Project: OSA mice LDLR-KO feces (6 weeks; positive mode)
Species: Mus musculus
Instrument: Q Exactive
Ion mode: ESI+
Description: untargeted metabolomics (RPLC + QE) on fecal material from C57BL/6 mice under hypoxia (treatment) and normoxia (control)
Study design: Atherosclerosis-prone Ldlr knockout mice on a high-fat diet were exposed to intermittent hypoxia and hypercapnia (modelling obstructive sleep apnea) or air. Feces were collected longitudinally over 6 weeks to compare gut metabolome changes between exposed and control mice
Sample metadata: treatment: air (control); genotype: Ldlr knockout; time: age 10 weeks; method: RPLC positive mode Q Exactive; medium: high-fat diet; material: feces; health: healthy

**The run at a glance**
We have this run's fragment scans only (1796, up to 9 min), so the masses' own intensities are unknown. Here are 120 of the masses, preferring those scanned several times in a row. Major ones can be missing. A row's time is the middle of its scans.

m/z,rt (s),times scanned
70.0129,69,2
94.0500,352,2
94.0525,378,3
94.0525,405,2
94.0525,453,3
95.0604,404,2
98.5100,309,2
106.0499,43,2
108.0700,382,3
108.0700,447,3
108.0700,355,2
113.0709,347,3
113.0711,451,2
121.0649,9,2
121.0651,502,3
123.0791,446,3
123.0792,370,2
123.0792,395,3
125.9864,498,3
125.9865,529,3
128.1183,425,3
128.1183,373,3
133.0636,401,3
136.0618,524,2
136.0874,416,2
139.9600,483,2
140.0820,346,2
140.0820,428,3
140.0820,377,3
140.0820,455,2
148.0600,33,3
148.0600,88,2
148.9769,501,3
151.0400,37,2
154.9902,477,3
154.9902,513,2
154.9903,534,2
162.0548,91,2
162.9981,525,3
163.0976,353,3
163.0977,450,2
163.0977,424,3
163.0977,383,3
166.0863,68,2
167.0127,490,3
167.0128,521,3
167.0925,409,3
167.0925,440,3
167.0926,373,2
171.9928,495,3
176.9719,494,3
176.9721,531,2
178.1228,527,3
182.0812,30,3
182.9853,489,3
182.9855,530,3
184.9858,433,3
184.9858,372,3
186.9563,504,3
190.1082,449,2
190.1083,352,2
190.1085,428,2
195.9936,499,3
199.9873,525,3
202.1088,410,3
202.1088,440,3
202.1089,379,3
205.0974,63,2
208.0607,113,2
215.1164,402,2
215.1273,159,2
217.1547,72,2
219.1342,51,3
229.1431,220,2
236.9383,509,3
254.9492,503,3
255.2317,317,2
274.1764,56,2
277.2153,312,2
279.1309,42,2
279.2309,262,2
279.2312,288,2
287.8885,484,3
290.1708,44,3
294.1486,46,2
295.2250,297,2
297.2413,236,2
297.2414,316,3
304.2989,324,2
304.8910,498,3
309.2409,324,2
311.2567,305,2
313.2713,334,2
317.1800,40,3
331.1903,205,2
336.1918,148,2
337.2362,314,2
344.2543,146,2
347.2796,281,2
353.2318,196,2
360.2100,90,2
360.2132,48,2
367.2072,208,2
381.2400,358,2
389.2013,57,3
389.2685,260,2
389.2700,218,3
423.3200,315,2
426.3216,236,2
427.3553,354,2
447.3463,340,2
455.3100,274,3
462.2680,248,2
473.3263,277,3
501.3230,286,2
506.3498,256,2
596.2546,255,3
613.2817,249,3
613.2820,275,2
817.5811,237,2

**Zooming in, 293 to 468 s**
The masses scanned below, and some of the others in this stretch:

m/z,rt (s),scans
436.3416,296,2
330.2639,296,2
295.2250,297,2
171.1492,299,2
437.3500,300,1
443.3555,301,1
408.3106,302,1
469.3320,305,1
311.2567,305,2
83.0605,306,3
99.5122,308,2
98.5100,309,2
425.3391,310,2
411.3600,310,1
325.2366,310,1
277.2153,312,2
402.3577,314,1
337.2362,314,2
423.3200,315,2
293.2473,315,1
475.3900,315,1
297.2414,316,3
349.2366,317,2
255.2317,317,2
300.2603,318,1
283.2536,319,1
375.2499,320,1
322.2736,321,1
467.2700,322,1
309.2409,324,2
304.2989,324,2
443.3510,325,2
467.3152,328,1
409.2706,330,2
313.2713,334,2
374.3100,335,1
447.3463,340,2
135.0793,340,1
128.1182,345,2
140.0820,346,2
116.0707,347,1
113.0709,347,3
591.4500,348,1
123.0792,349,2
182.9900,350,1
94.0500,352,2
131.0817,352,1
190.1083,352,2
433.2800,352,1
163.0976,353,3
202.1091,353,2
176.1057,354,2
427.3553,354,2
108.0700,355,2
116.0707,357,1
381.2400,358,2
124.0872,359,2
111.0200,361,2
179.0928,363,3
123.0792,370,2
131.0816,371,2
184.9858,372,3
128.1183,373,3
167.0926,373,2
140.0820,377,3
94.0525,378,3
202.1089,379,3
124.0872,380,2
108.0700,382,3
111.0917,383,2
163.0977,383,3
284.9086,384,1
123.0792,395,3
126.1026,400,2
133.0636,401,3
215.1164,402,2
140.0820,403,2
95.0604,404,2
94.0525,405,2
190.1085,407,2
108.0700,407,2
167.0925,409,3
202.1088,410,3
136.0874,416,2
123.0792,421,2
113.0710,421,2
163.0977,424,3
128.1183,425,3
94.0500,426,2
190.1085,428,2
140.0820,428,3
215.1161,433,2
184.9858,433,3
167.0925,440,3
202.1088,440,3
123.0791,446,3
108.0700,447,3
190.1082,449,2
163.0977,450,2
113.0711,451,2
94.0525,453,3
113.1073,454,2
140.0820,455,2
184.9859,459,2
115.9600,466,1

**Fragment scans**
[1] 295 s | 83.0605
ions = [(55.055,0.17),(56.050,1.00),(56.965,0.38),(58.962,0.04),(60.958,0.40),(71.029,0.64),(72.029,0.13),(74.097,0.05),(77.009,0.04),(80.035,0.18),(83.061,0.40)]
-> The ion is C4H7N2+. This scan alone may not settle the call. Some main peaks are unassigned, so the spectrum may be mixed.

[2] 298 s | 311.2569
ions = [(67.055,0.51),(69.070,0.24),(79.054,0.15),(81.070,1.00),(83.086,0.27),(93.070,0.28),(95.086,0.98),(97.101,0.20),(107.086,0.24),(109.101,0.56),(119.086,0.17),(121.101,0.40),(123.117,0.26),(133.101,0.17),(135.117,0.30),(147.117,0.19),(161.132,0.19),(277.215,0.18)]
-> The ion is C19H35O3+. This scan alone may not settle the call. Estimated probability 0.98.
Annotated peaks:
- m/z 67.055 C5H7+
- m/z 69.070 C5H9+
- m/z 79.054 C6H7+
- m/z 81.070 C6H9+
- m/z 83.086 C6H11+
- m/z 93.070 C7H9+
- m/z 95.086 C7H11+
- m/z 97.101 C7H13+
- m/z 107.086 C8H11+
- m/z 109.101 C8H13+
- m/z 119.086 C9H11+
- m/z 121.101 C9H13+
- m/z 123.117 C9H15+
- m/z 133.101 C10H13+
- m/z 135.117 C10H15+
- m/z 147.117 C11H15+
- m/z 161.132 C12H17+
- m/z 277.215 C18H29O2+

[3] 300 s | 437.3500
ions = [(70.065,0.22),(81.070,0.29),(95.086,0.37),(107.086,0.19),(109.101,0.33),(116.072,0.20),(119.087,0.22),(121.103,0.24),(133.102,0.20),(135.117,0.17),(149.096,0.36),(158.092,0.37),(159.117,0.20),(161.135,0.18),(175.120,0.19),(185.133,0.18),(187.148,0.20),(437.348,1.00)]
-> Likely the lipid FA 18:2 amide of arginine (C24H44N4O3, [M+H]+). Estimated probability 0.80.
Annotated peaks:
- m/z 70.065 C4H8N+
- m/z 81.070 C6H9+
- m/z 95.086 C7H11+
- m/z 107.086 C8H11+
- m/z 109.101 C8H13+
- m/z 133.102 C10H13+
- m/z 135.117 C10H15+
- m/z 149.096 C10H13O+
- m/z 158.092 C6H12N3O2+
- m/z 159.117 C12H15+
- m/z 175.120 C6H15N4O2+
- m/z 185.133 C14H17+
- m/z 187.148 C14H19+
- m/z 437.348 C24H45N4O3+ precursor

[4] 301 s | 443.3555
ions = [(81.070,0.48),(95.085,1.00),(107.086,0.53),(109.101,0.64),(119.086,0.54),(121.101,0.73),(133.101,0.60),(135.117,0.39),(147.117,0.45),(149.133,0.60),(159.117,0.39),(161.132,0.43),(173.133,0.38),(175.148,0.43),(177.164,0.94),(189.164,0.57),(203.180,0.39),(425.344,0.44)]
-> C29H47O3+; most likely C29H46O3 as [M+H]+. No structure assigned. This scan alone may not settle the call. Estimated probability 0.71.
Annotated peaks:
- m/z 81.070 C6H9+
- m/z 95.085 C7H11+
- m/z 107.086 C8H11+
- m/z 109.101 C8H13+
- m/z 119.086 C9H11+
- m/z 121.101 C9H13+
- m/z 133.101 C10H13+
- m/z 135.117 C10H15+
- m/z 147.117 C11H15+
- m/z 149.133 C11H17+
- m/z 159.117 C12H15+
- m/z 161.132 C12H17+
- m/z 173.133 C13H17+
- m/z 175.148 C13H19+
- m/z 177.164 C13H21+
- m/z 189.164 C14H21+
- m/z 203.180 C15H23+
- m/z 425.344 C29H45O2+ (loss of H2O)

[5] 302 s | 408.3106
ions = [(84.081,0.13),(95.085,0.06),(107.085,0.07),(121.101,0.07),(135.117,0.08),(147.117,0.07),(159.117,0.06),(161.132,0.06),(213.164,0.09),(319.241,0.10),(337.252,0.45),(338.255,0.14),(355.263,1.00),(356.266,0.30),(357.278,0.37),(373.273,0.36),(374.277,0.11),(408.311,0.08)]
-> Tentatively 7alpha-hydroxy-3-oxo-5beta-cholan-24-oate, CC(CCC(=O)O)C1CCC2C3C(O)CC4CC(=O)CCC4(C)C3CCC12C or a related isomer (C24H38O4, [M+NH4]+). Estimated probability 0.69. Class: Steroids and steroid derivatives.
Annotated peaks:
- m/z 95.085 C7H11+
- m/z 107.085 C8H11+
- m/z 121.101 C9H13+
- m/z 135.117 C10H15+
- m/z 147.117 C11H15+
- m/z 159.117 C12H15+
- m/z 161.132 C12H17+
- m/z 213.164 C16H21+
- m/z 319.241 C24H31+
- m/z 337.252 C24H33O+
- m/z 355.263 C24H35O2+ (loss of 2 H2O + NH3)
- m/z 373.273 C24H37O3+ (loss of H2O + NH3)
- m/z 408.311 C24H42NO4+ precursor
Possible structures for C24H38O4 [M+NH4]+ (probability):
- 7alpha-hydroxy-3-oxo-5beta-cholan-24-oate, CC(CCC(=O)O)C1CCC2C3C(O)CC4CC(=O)CCC4(C)C3CCC12C 0.42
- 12alpha-hydroxy-3-oxo-5beta-cholan-24-oate, CC(CCC(=O)O)C1CCC2C3CCC4CC(=O)CCC4(C)C3CC(O)C12C 0.24
- 3beta-Hydroxy-11-oxo-5beta-cholan-24-oic Acid, CC(CCC(=O)O)C1CCC2C3CCC4CC(O)CCC4(C)C3C(=O)CC12C 0.06
- CC(CCC(=O)O)C1CCC2C3CC(=O)C4CC(O)CCC4(C)C3CCC12C 0.05
- none of these 0.23

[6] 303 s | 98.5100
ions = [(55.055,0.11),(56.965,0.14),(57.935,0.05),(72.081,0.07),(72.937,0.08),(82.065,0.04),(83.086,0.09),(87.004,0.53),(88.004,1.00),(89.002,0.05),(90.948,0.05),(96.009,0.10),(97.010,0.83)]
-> Unknown.

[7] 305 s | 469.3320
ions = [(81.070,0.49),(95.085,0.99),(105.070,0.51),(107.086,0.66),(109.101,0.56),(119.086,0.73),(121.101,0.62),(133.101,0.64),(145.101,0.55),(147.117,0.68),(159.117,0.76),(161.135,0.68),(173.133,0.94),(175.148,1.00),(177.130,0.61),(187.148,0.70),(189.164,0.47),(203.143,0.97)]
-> Small ions: 173.133 C13H17+, 159.117 C12H15+, 147.117 C11H15+, 145.101 C11H13+, 133.101 C10H13+, 121.101 C9H13+, 119.086 C9H11+, 109.101 C8H13+, 107.086 C8H11+, 105.070 C8H9+, 95.085 C7H11+, 81.070 C6H9+.

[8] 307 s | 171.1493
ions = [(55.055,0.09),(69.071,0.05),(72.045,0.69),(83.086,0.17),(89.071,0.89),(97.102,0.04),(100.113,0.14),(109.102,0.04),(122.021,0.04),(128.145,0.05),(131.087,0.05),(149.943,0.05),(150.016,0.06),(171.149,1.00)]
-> Tentatively 3-Cyclohexyl-1,1-dimethylurea, CN(C)C(=O)NC1CCCCC1 or a related isomer (C9H18N2O, [M+H]+). Estimated probability 0.55.
Annotated peaks:
- m/z 55.055 C4H7+
- m/z 69.071 C5H9+
- m/z 72.045 C3H6NO+ (loss of C6H13N)
- m/z 83.086 C6H11+ (loss of C3H8N2O)
- m/z 89.071 C3H9N2O+ (loss of C6H10)
- m/z 97.102 C7H13+ (loss of C2H6N2O)
- m/z 100.113 C6H14N+ (loss of C3H5NO)
- m/z 109.102 C8H13+ (loss of CH6N2O)
- m/z 171.149 C9H19N2O+ precursor
Possible structures for C9H18N2O [M+H]+ (probability):
- 3-Cyclohexyl-1,1-dimethylurea, CN(C)C(=O)NC1CCCCC1 0.41
- none of these 0.59

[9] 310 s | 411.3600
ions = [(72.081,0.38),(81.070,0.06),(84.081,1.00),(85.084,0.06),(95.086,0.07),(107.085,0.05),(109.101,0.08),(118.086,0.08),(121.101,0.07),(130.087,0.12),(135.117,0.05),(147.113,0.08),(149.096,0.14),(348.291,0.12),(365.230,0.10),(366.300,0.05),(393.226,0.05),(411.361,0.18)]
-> Tentatively the lipid FA 18:1 amide of lysine (C24H46N2O3, [M+H]+). Estimated probability 0.61.
Annotated peaks:
- m/z 72.081 C4H10N+
- m/z 81.070 C6H9+
- m/z 84.081 C5H10N+
- m/z 95.086 C7H11+
- m/z 107.085 C8H11+
- m/z 109.101 C8H13+
- m/z 118.086 C5H12NO2+
- m/z 121.101 C9H13+
- m/z 130.087 C6H12NO2+
- m/z 135.117 C10H15+
- m/z 147.113 C6H15N2O2+
- m/z 149.096 C10H13O+
- m/z 348.291 C22H38NO2+
- m/z 366.300 C22H40NO3+ (loss of C2H7N)
- m/z 411.361 C24H47N2O3+ precursor

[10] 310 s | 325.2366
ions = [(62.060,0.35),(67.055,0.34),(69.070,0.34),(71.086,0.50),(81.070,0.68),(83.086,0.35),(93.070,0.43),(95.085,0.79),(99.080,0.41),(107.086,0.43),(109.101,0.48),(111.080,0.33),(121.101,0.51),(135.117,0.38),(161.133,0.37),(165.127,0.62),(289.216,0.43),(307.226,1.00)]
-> Neutral losses: H2O to 307.226, 2 H2O to 289.216. Small ions: 161.133 C12H17+, 135.117 C10H15+, 121.101 C9H13+, 109.101 C8H13+, 107.086 C8H11+, 95.085 C7H11+, 93.070 C7H9+, 83.086 C6H11+, 81.070 C6H9+, 71.086 C5H11+, 69.070 C5H9+, 67.055 C5H7+, 62.060 C2H8NO+.

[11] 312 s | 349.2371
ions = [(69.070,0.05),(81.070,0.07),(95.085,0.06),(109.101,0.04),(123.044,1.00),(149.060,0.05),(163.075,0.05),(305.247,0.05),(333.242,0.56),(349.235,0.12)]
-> C21H33O4+; most likely C21H32O4 as [M+H]+. No structure assigned. Estimated probability 0.82.
Annotated peaks:
- m/z 69.070 C5H9+
- m/z 81.070 C6H9+
- m/z 95.085 C7H11+
- m/z 109.101 C8H13+
- m/z 123.044 C7H7O2+
- m/z 149.060 C9H9O2+
- m/z 163.075 C10H11O2+
- m/z 305.247 C20H33O2+ (loss of CO2)
- m/z 349.235 C21H33O4+ precursor
Possible structures for C21H32O4 [M+H]+ (probability):
- O=C(O)CCCCCC=CCCCCCCCc1cc(O)cc(O)c1 (in silico) 0.17
- none of these 0.83

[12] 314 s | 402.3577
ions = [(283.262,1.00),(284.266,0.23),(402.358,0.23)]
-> Likely 2-hexadecanoyloxyethyl-bis(2-hydroxyethyl)-methylazanium, CCCCCCCCCCCCCCCC(=O)OCC[N+](C)(CCO)CCO or a close isomer (C23H48NO4, [M]+). Estimated probability 0.70.
Annotated peaks:
- m/z 283.262 C18H35O2+
- m/z 402.358 C23H48NO4+ precursor

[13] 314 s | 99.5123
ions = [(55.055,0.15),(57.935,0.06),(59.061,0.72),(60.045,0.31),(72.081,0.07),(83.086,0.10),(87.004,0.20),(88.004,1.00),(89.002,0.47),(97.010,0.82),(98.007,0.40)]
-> Not annotated.

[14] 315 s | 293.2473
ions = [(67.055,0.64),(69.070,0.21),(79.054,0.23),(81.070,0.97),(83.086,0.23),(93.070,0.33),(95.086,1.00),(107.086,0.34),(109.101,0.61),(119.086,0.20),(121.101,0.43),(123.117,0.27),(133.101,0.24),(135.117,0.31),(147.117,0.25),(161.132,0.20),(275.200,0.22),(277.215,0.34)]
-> Tentatively the lipid FA 18:3 methyl ester (C19H32O2, [M+H]+). Estimated probability 0.57.
Annotated peaks:
- m/z 67.055 C5H7+
- m/z 69.070 C5H9+
- m/z 79.054 C6H7+
- m/z 81.070 C6H9+
- m/z 83.086 C6H11+
- m/z 93.070 C7H9+
- m/z 95.086 C7H11+
- m/z 107.086 C8H11+
- m/z 109.101 C8H13+
- m/z 119.086 C9H11+
- m/z 121.101 C9H13+
- m/z 123.117 C9H15+
- m/z 133.101 C10H13+
- m/z 135.117 C10H15+
- m/z 147.117 C11H15+
- m/z 161.132 C12H17+
- m/z 277.215 C18H29O2+ (loss of CH4)

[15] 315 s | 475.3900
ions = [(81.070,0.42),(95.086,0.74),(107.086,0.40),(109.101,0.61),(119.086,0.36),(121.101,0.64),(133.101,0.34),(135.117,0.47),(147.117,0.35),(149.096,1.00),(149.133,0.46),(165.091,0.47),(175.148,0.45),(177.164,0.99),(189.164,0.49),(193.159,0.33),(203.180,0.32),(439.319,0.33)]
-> Small ions: 149.133 C11H17+, 147.117 C11H15+, 135.117 C10H15+, 133.101 C10H13+, 121.101 C9H13+, 119.086 C9H11+, 109.101 C8H13+, 107.086 C8H11+, 95.086 C7H11+, 81.070 C6H9+. Candidate ion formulas, none certain: C29H51N2O3+, score 0.45. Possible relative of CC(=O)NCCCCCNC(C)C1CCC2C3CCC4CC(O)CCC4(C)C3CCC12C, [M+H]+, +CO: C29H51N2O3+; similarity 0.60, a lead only.

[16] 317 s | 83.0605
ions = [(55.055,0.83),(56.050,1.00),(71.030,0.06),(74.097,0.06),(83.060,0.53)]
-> Best ion formula, uncertain: C4H7N2+. Estimated probability 0.83.
Annotated peaks:
- m/z 56.050 C3H6N+ (loss of HCN)
- m/z 83.060 C4H7N2+ precursor
Possible structures for C4H6N2 [M+H]+ (probability):
- Fomepizole, Cc1cn[nH]c1 0.18
- 4-methylimidazole, Cc1cnc[nH]1 0.07
- 1-Methylimidazole, Cn1ccnc1 0.05
- 2-Methylimidazole, Cc1ncc[nH]1 0.04
- none of these 0.66

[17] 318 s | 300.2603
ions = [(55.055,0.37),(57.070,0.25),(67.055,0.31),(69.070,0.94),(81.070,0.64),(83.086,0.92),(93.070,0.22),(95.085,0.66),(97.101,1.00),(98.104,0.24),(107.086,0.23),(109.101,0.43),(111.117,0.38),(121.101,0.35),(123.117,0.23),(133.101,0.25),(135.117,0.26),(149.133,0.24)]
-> The ion is C18H35O3+. The selected precursor is its M+1 isotope peak. Estimated probability 0.98.

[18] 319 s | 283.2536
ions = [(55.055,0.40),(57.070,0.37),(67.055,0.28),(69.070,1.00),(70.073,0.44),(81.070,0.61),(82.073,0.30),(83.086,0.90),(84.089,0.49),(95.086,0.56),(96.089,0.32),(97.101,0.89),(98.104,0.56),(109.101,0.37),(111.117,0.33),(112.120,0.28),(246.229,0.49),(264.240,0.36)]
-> Best ion formula, uncertain: C18H33O2+. The selected precursor is its M+2 isotope peak. Estimated probability 0.61.

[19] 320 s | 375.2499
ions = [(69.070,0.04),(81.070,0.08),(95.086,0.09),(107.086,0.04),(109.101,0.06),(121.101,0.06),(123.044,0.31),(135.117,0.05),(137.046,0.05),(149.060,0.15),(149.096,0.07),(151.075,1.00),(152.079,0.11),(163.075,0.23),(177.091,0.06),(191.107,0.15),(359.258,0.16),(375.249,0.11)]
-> C23H35O4+; most likely C23H34O4 as [M+H]+. No structure assigned. Estimated probability 0.76.
Annotated peaks:
- m/z 69.070 C5H9+
- m/z 81.070 C6H9+
- m/z 95.086 C7H11+
- m/z 107.086 C8H11+
- m/z 109.101 C8H13+
- m/z 121.101 C9H13+
- m/z 123.044 C7H7O2+
- m/z 135.117 C10H15+
- m/z 149.060 C9H9O2+
- m/z 149.096 C10H13O+
- m/z 151.075 C9H11O2+
- m/z 163.075 C10H11O2+
- m/z 177.091 C11H13O2+
- m/z 191.107 C12H15O2+
- m/z 375.249 C23H35O4+ precursor
Possible structures for C23H34O4 [M+H]+ (probability):
- CC(=CCCC1(C)CCc2cc(O)c(C)c(C)c2O1)CCCC(C)C(=O)O 0.10
- none of these 0.90

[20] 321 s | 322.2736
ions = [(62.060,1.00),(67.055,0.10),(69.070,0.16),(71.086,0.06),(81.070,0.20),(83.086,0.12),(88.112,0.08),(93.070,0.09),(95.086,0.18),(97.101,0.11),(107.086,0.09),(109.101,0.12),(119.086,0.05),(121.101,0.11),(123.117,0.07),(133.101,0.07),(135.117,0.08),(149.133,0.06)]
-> Tentatively the lipid NAE 18:3 (C20H35NO2, [M+H]+). Estimated probability 0.96.
Annotated peaks:
- m/z 62.060 C2H8NO+
- m/z 67.055 C5H7+
- m/z 69.070 C5H9+
- m/z 71.086 C5H11+
- m/z 81.070 C6H9+
- m/z 83.086 C6H11+
- m/z 88.112 C5H14N+
- m/z 93.070 C7H9+
- m/z 95.086 C7H11+
- m/z 97.101 C7H13+
- m/z 107.086 C8H11+
- m/z 109.101 C8H13+
- m/z 119.086 C9H11+
- m/z 121.101 C9H13+
- m/z 123.117 C9H15+
- m/z 133.101 C10H13+
- m/z 135.117 C10H15+
- m/z 149.133 C11H17+

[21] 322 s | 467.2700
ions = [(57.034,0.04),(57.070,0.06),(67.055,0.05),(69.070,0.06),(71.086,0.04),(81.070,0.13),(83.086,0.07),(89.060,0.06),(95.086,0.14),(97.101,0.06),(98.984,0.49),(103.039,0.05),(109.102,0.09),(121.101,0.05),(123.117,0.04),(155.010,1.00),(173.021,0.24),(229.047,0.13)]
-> Small ions: 109.102 C8H13+, 103.039 C4H7O3+, 97.101 C7H13+, 95.086 C7H11+, 89.060 C4H9O2+, 83.086 C6H11+, 81.070 C6H9+, 69.070 C5H9+, 67.055 C5H7+, 57.070 C4H9+.

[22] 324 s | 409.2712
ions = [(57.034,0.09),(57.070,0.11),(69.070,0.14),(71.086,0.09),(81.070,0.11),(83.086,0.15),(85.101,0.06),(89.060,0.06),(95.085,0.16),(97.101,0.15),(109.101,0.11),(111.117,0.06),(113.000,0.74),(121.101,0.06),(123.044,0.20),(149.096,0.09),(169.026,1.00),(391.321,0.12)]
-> C20H42O6P+; most likely C20H41O6P as [M+H]+. No structure assigned. This scan alone may not settle the call. Estimated probability 0.79.
Annotated peaks:
- m/z 57.034 C3H5O+
- m/z 57.070 C4H9+
- m/z 69.070 C5H9+
- m/z 71.086 C5H11+
- m/z 81.070 C6H9+
- m/z 83.086 C6H11+
- m/z 85.101 C6H13+
- m/z 89.060 C4H9O2+
- m/z 95.085 C7H11+
- m/z 97.101 C7H13+
- m/z 109.101 C8H13+
- m/z 111.117 C8H15+
- m/z 113.000 CH6O4P+
- m/z 121.101 C9H13+
- m/z 123.044 C7H7O2+
- m/z 149.096 C10H13O+
- m/z 169.026 C4H10O5P+
Possible structures for C20H41O6P [M+H]+ (probability):
- CCCCCCCCCCCCCCCC1OCC(COP(=O)(O)OC)O1 (in silico) 0.14
- none of these 0.86

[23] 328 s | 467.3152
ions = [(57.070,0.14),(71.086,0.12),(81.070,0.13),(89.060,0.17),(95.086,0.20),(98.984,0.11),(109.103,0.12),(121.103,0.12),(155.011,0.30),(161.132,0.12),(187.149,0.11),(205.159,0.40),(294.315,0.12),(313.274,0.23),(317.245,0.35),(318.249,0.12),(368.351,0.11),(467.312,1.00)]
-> Small ions: 161.132 C12H17+, 109.103 C8H13+, 95.086 C7H11+, 89.060 C4H9O2+, 81.070 C6H9+, 71.086 C5H11+, 57.070 C4H9+. Commonly read as 89.060 (polyethylene glycol unit), though other structures fit.

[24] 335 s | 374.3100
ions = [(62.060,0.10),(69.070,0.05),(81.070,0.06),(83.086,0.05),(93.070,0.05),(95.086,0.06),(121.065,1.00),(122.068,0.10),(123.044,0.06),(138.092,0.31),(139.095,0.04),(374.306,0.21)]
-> Small ions: 95.086 C7H11+, 81.070 C6H9+, 69.070 C5H9+, 62.060 C2H8NO+.

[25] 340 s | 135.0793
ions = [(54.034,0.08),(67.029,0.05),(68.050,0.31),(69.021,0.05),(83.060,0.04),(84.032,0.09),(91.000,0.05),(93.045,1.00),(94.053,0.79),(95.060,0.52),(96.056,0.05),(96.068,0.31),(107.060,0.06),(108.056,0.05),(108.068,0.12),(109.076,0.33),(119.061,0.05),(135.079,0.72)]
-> Best ion formula, uncertain: C9H11O+. This scan alone may not settle the call. Some main peaks are unassigned, so the spectrum may be mixed.

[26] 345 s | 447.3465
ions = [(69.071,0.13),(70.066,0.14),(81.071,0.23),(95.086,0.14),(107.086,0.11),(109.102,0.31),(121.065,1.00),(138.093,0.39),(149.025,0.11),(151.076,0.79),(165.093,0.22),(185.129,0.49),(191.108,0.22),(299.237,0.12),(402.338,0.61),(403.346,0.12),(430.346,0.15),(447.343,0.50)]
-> Small ions: 109.102 C8H13+, 107.086 C8H11+, 95.086 C7H11+, 81.071 C6H9+, 70.066 C4H8N+, 69.071 C5H9+.

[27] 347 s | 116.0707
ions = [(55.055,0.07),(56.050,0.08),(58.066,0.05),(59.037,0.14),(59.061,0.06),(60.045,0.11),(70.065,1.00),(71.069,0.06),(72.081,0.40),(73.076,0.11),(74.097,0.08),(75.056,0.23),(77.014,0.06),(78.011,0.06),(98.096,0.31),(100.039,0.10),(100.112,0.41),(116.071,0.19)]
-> [M+H]+ of C5H9NO2, probably Proline, O=C(O)C1CCCN1. Estimated probability 0.71.
Annotated peaks:
- m/z 55.055 C4H7+ (loss of CH3NO2)
- m/z 56.050 C3H6N+ (loss of C2H4O2)
- m/z 58.066 C3H8N+ (loss of C2H2O2)
- m/z 60.045 C2H6NO+ (loss of C3H4O)
- m/z 70.065 C4H8N+ pyrrolinium (proline/pyrrolidine immonium)
- m/z 72.081 C4H10N+ (loss of CO2)
- m/z 100.039 C4H6NO2+ (loss of CH4)
- m/z 116.071 C5H10NO2+ precursor
Possible structures for C5H9NO2 [M+H]+ (probability):
- Proline, O=C(O)C1CCCN1 0.71
- 2-(prop-1-enylamino)acetic acid, CC=CNCC(=O)O 0.05
- none of these 0.24

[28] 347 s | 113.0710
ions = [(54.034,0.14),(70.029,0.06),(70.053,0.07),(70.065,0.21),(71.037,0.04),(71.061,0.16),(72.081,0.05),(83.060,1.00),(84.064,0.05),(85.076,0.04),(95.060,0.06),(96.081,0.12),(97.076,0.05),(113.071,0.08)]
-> C5H9N2O+; most likely C5H8N2O as [M+H]+. No structure assigned. Estimated probability 0.78.
Annotated peaks:
- m/z 54.034 C3H4N+ (loss of C2H5NO)
- m/z 70.029 C3H4NO+ (loss of C2H5N)
- m/z 70.065 C4H8N+ (loss of HNCO)
- m/z 71.061 C3H7N2+ (loss of C2H2O)
- m/z 83.060 C4H7N2+ (loss of CH2O)
- m/z 85.076 C4H9N2+ (loss of CO)
- m/z 95.060 C5H7N2+ (loss of H2O)
- m/z 113.071 C5H9N2O+ precursor

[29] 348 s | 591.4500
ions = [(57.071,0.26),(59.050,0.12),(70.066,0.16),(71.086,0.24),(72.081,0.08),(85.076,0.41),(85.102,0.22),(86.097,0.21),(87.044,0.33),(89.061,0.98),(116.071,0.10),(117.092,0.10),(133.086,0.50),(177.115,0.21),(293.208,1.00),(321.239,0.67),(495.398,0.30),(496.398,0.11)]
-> Small ions: 116.071 C5H10NO2+, 89.061 C4H9O2+, 87.044 C4H7O2+, 86.097 C5H12N+, 85.102 C6H13+, 85.076 C4H9N2+, 72.081 C4H10N+, 71.086 C5H11+, 70.066 C4H8N+, 59.050 C3H7O+, 57.071 C4H9+. Commonly read as 89.061 (polyethylene glycol unit), 86.097 (leucine or isoleucine immonium), 70.066 (proline immonium), though other structures fit.

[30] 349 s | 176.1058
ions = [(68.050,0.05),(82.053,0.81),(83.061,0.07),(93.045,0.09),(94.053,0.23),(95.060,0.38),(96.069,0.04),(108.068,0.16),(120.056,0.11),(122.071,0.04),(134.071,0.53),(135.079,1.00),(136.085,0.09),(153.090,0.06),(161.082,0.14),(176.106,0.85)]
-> No confident match or formula.

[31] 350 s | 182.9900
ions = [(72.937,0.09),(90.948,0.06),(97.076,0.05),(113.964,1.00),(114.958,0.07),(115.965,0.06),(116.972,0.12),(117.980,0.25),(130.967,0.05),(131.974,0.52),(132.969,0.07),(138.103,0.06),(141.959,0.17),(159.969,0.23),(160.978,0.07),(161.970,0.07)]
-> Reads as inorganic or metal-containing ion. Estimated probability 0.80.

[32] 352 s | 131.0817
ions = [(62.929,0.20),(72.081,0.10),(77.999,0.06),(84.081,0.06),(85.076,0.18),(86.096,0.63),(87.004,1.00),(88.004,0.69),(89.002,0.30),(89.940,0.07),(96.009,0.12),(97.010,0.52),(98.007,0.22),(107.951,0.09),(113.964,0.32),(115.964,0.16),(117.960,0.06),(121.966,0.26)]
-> Best ion formula, uncertain: C5H11N2O2+. This ion alone may not settle the call. Some main peaks are unassigned, so the spectrum may be mixed.

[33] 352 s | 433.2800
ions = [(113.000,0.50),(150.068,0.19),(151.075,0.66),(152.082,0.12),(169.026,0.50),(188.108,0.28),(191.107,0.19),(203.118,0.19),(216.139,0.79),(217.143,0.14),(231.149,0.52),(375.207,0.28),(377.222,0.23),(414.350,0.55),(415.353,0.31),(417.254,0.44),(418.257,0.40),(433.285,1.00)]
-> Unassigned.

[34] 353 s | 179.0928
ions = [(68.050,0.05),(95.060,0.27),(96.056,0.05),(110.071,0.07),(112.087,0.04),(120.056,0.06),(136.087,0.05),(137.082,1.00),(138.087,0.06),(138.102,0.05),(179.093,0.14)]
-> C8H11N4O+; most likely C8H10N4O as [M+H]+. No structure assigned. Estimated probability 0.85.
Annotated peaks:
- m/z 68.050 C4H6N+
- m/z 95.060 C5H7N2+ (loss of C3H4N2O)
- m/z 96.056 C4H6N3+ (loss of C4H5NO)
- m/z 110.071 C5H8N3+ (loss of C3H3NO)
- m/z 112.087 C5H10N3+ (loss of C3HNO)
- m/z 120.056 C6H6N3+ (loss of C2H5NO)
- m/z 136.087 C7H10N3+ (loss of HNCO)
- m/z 137.082 C6H9N4+ (loss of C2H2O)
- m/z 179.093 C8H11N4O+ precursor

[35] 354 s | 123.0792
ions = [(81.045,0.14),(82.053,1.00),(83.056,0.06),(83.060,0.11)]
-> Small ions: 83.060 C4H7N2+, 81.045 C4H5N2+.

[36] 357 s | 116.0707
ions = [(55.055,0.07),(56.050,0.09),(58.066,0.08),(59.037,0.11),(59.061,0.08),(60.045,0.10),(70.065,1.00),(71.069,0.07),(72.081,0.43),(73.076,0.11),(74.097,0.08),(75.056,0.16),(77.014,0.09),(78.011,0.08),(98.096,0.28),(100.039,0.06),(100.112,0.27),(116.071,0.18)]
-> [M+H]+ of C5H9NO2, probably Proline, O=C(O)C1CCCN1. Estimated probability 0.71. Class: Carboxylic acids and derivatives.
Annotated peaks:
- m/z 55.055 C4H7+ (loss of CH3NO2)
- m/z 56.050 C3H6N+ (loss of C2H4O2)
- m/z 58.066 C3H8N+ (loss of C2H2O2)
- m/z 60.045 C2H6NO+ (loss of C3H4O)
- m/z 70.065 C4H8N+ pyrrolinium (proline/pyrrolidine immonium)
- m/z 72.081 C4H10N+ (loss of CO2)
- m/z 100.039 C4H6NO2+ (loss of CH4)
- m/z 116.071 C5H10NO2+ precursor
Possible structures for C5H9NO2 [M+H]+ (probability):
- Proline, O=C(O)C1CCCN1 0.71
- 2-(prop-1-enylamino)acetic acid, CC=CNCC(=O)O 0.05
- none of these 0.24

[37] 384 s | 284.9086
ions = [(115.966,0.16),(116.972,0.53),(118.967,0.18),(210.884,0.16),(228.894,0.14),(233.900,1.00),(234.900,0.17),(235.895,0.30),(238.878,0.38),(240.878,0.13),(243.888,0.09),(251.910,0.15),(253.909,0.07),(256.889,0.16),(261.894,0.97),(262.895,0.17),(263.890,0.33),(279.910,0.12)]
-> Reads as inorganic or metal-containing ion. Estimated probability 0.80.

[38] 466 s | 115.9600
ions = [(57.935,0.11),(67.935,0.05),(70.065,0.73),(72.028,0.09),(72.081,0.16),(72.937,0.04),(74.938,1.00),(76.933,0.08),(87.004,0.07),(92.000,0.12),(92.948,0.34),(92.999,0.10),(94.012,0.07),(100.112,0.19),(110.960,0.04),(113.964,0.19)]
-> Not annotated.

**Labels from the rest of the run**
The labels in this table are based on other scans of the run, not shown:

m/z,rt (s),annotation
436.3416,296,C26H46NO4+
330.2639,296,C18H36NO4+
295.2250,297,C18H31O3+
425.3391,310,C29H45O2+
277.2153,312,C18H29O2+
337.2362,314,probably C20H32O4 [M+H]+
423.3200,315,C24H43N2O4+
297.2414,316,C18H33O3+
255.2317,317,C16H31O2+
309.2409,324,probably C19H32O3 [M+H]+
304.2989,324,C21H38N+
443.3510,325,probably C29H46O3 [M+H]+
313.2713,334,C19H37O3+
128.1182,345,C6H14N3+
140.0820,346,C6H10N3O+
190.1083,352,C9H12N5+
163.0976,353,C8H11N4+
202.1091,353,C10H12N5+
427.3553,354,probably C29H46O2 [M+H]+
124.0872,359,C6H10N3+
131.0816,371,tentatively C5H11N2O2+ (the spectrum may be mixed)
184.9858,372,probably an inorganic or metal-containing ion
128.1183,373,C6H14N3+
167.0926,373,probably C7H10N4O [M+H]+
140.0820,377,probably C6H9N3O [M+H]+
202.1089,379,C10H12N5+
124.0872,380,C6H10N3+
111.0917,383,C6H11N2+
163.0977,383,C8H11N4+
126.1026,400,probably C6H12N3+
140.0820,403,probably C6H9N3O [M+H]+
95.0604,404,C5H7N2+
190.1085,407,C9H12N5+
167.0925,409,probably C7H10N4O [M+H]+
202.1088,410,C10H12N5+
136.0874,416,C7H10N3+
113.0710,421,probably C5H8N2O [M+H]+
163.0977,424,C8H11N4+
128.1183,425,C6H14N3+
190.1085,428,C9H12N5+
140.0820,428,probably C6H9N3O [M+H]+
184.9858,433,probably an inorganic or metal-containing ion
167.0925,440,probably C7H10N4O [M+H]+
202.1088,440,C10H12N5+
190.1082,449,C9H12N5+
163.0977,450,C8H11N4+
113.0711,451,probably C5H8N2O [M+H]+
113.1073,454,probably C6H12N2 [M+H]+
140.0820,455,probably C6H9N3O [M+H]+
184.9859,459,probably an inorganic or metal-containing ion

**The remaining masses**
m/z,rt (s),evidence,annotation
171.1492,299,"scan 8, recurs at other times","tentatively 3-Cyclohexyl-1,1-dimethylurea or an isomer, C9H18N2O [M+H]+ (perhaps background, or a peak's tail)"
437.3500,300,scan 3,"likely FA 18:2 amide of arginine, C24H44N4O3 [M+H]+"
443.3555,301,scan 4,probably C29H46O3 [M+H]+
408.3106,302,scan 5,"tentatively 7alpha-hydroxy-3-oxo-5beta-cholan-24-oate or an isomer, C24H38O4 [M+NH4]+"
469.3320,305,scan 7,not assigned
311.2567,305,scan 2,probably C19H35O3+
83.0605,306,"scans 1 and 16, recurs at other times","probably C4H7N2+ (the spectrum may be mixed) (perhaps background, or a peak's tail)"
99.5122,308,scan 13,not assigned
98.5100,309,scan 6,not assigned
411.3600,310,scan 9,"tentatively FA 18:1 amide of lysine, C24H46N2O3 [M+H]+"
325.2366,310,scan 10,not assigned
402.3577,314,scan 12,"likely 2-hexadecanoyloxyethyl-bis(2-hydroxyethyl)-methylazanium or an isomer, C23H48NO4 [M]+, usually a lab contaminant"
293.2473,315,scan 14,"tentatively FA 18:3 methyl ester, C19H32O2 [M+H]+"
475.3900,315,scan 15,not assigned
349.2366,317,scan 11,probably C21H32O4 [M+H]+
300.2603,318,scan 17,perhaps an isotope peak of C18H35O3+
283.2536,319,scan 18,perhaps an isotope peak of C18H33O2+
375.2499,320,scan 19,probably C23H34O4 [M+H]+
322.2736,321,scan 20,"tentatively NAE 18:3, C20H35NO2 [M+H]+"
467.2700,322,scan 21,not assigned
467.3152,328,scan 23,not assigned
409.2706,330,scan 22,probably C20H41O6P [M+H]+
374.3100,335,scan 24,not assigned
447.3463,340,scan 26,not assigned
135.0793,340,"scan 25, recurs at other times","tentatively C9H11O+ (the spectrum may be mixed) (perhaps background, or a peak's tail)"
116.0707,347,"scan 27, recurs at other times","likely Proline, C5H9NO2 [M+H]+ (perhaps background, or a peak's tail)"
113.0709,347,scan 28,probably C5H8N2O [M+H]+
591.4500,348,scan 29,not assigned
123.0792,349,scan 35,not assigned
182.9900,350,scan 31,probably an inorganic or metal-containing ion
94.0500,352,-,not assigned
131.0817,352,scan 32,tentatively C5H11N2O2+ (the spectrum may be mixed)
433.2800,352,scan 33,not assigned
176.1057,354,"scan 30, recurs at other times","not assigned (perhaps background, or a peak's tail)"
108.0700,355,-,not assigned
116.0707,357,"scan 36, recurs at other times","likely Proline, C5H9NO2 [M+H]+ (perhaps background, or a peak's tail)"
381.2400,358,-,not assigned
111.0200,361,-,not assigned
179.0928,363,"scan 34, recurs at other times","probably C8H10N4O [M+H]+ (perhaps background, or a peak's tail)"
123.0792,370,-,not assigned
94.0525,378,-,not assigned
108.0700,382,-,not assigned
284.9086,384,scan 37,probably an inorganic or metal-containing ion
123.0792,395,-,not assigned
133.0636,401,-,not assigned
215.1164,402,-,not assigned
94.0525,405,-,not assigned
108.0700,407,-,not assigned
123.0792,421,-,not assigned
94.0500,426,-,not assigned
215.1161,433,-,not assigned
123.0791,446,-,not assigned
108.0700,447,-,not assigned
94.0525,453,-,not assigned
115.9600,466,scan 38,not assigned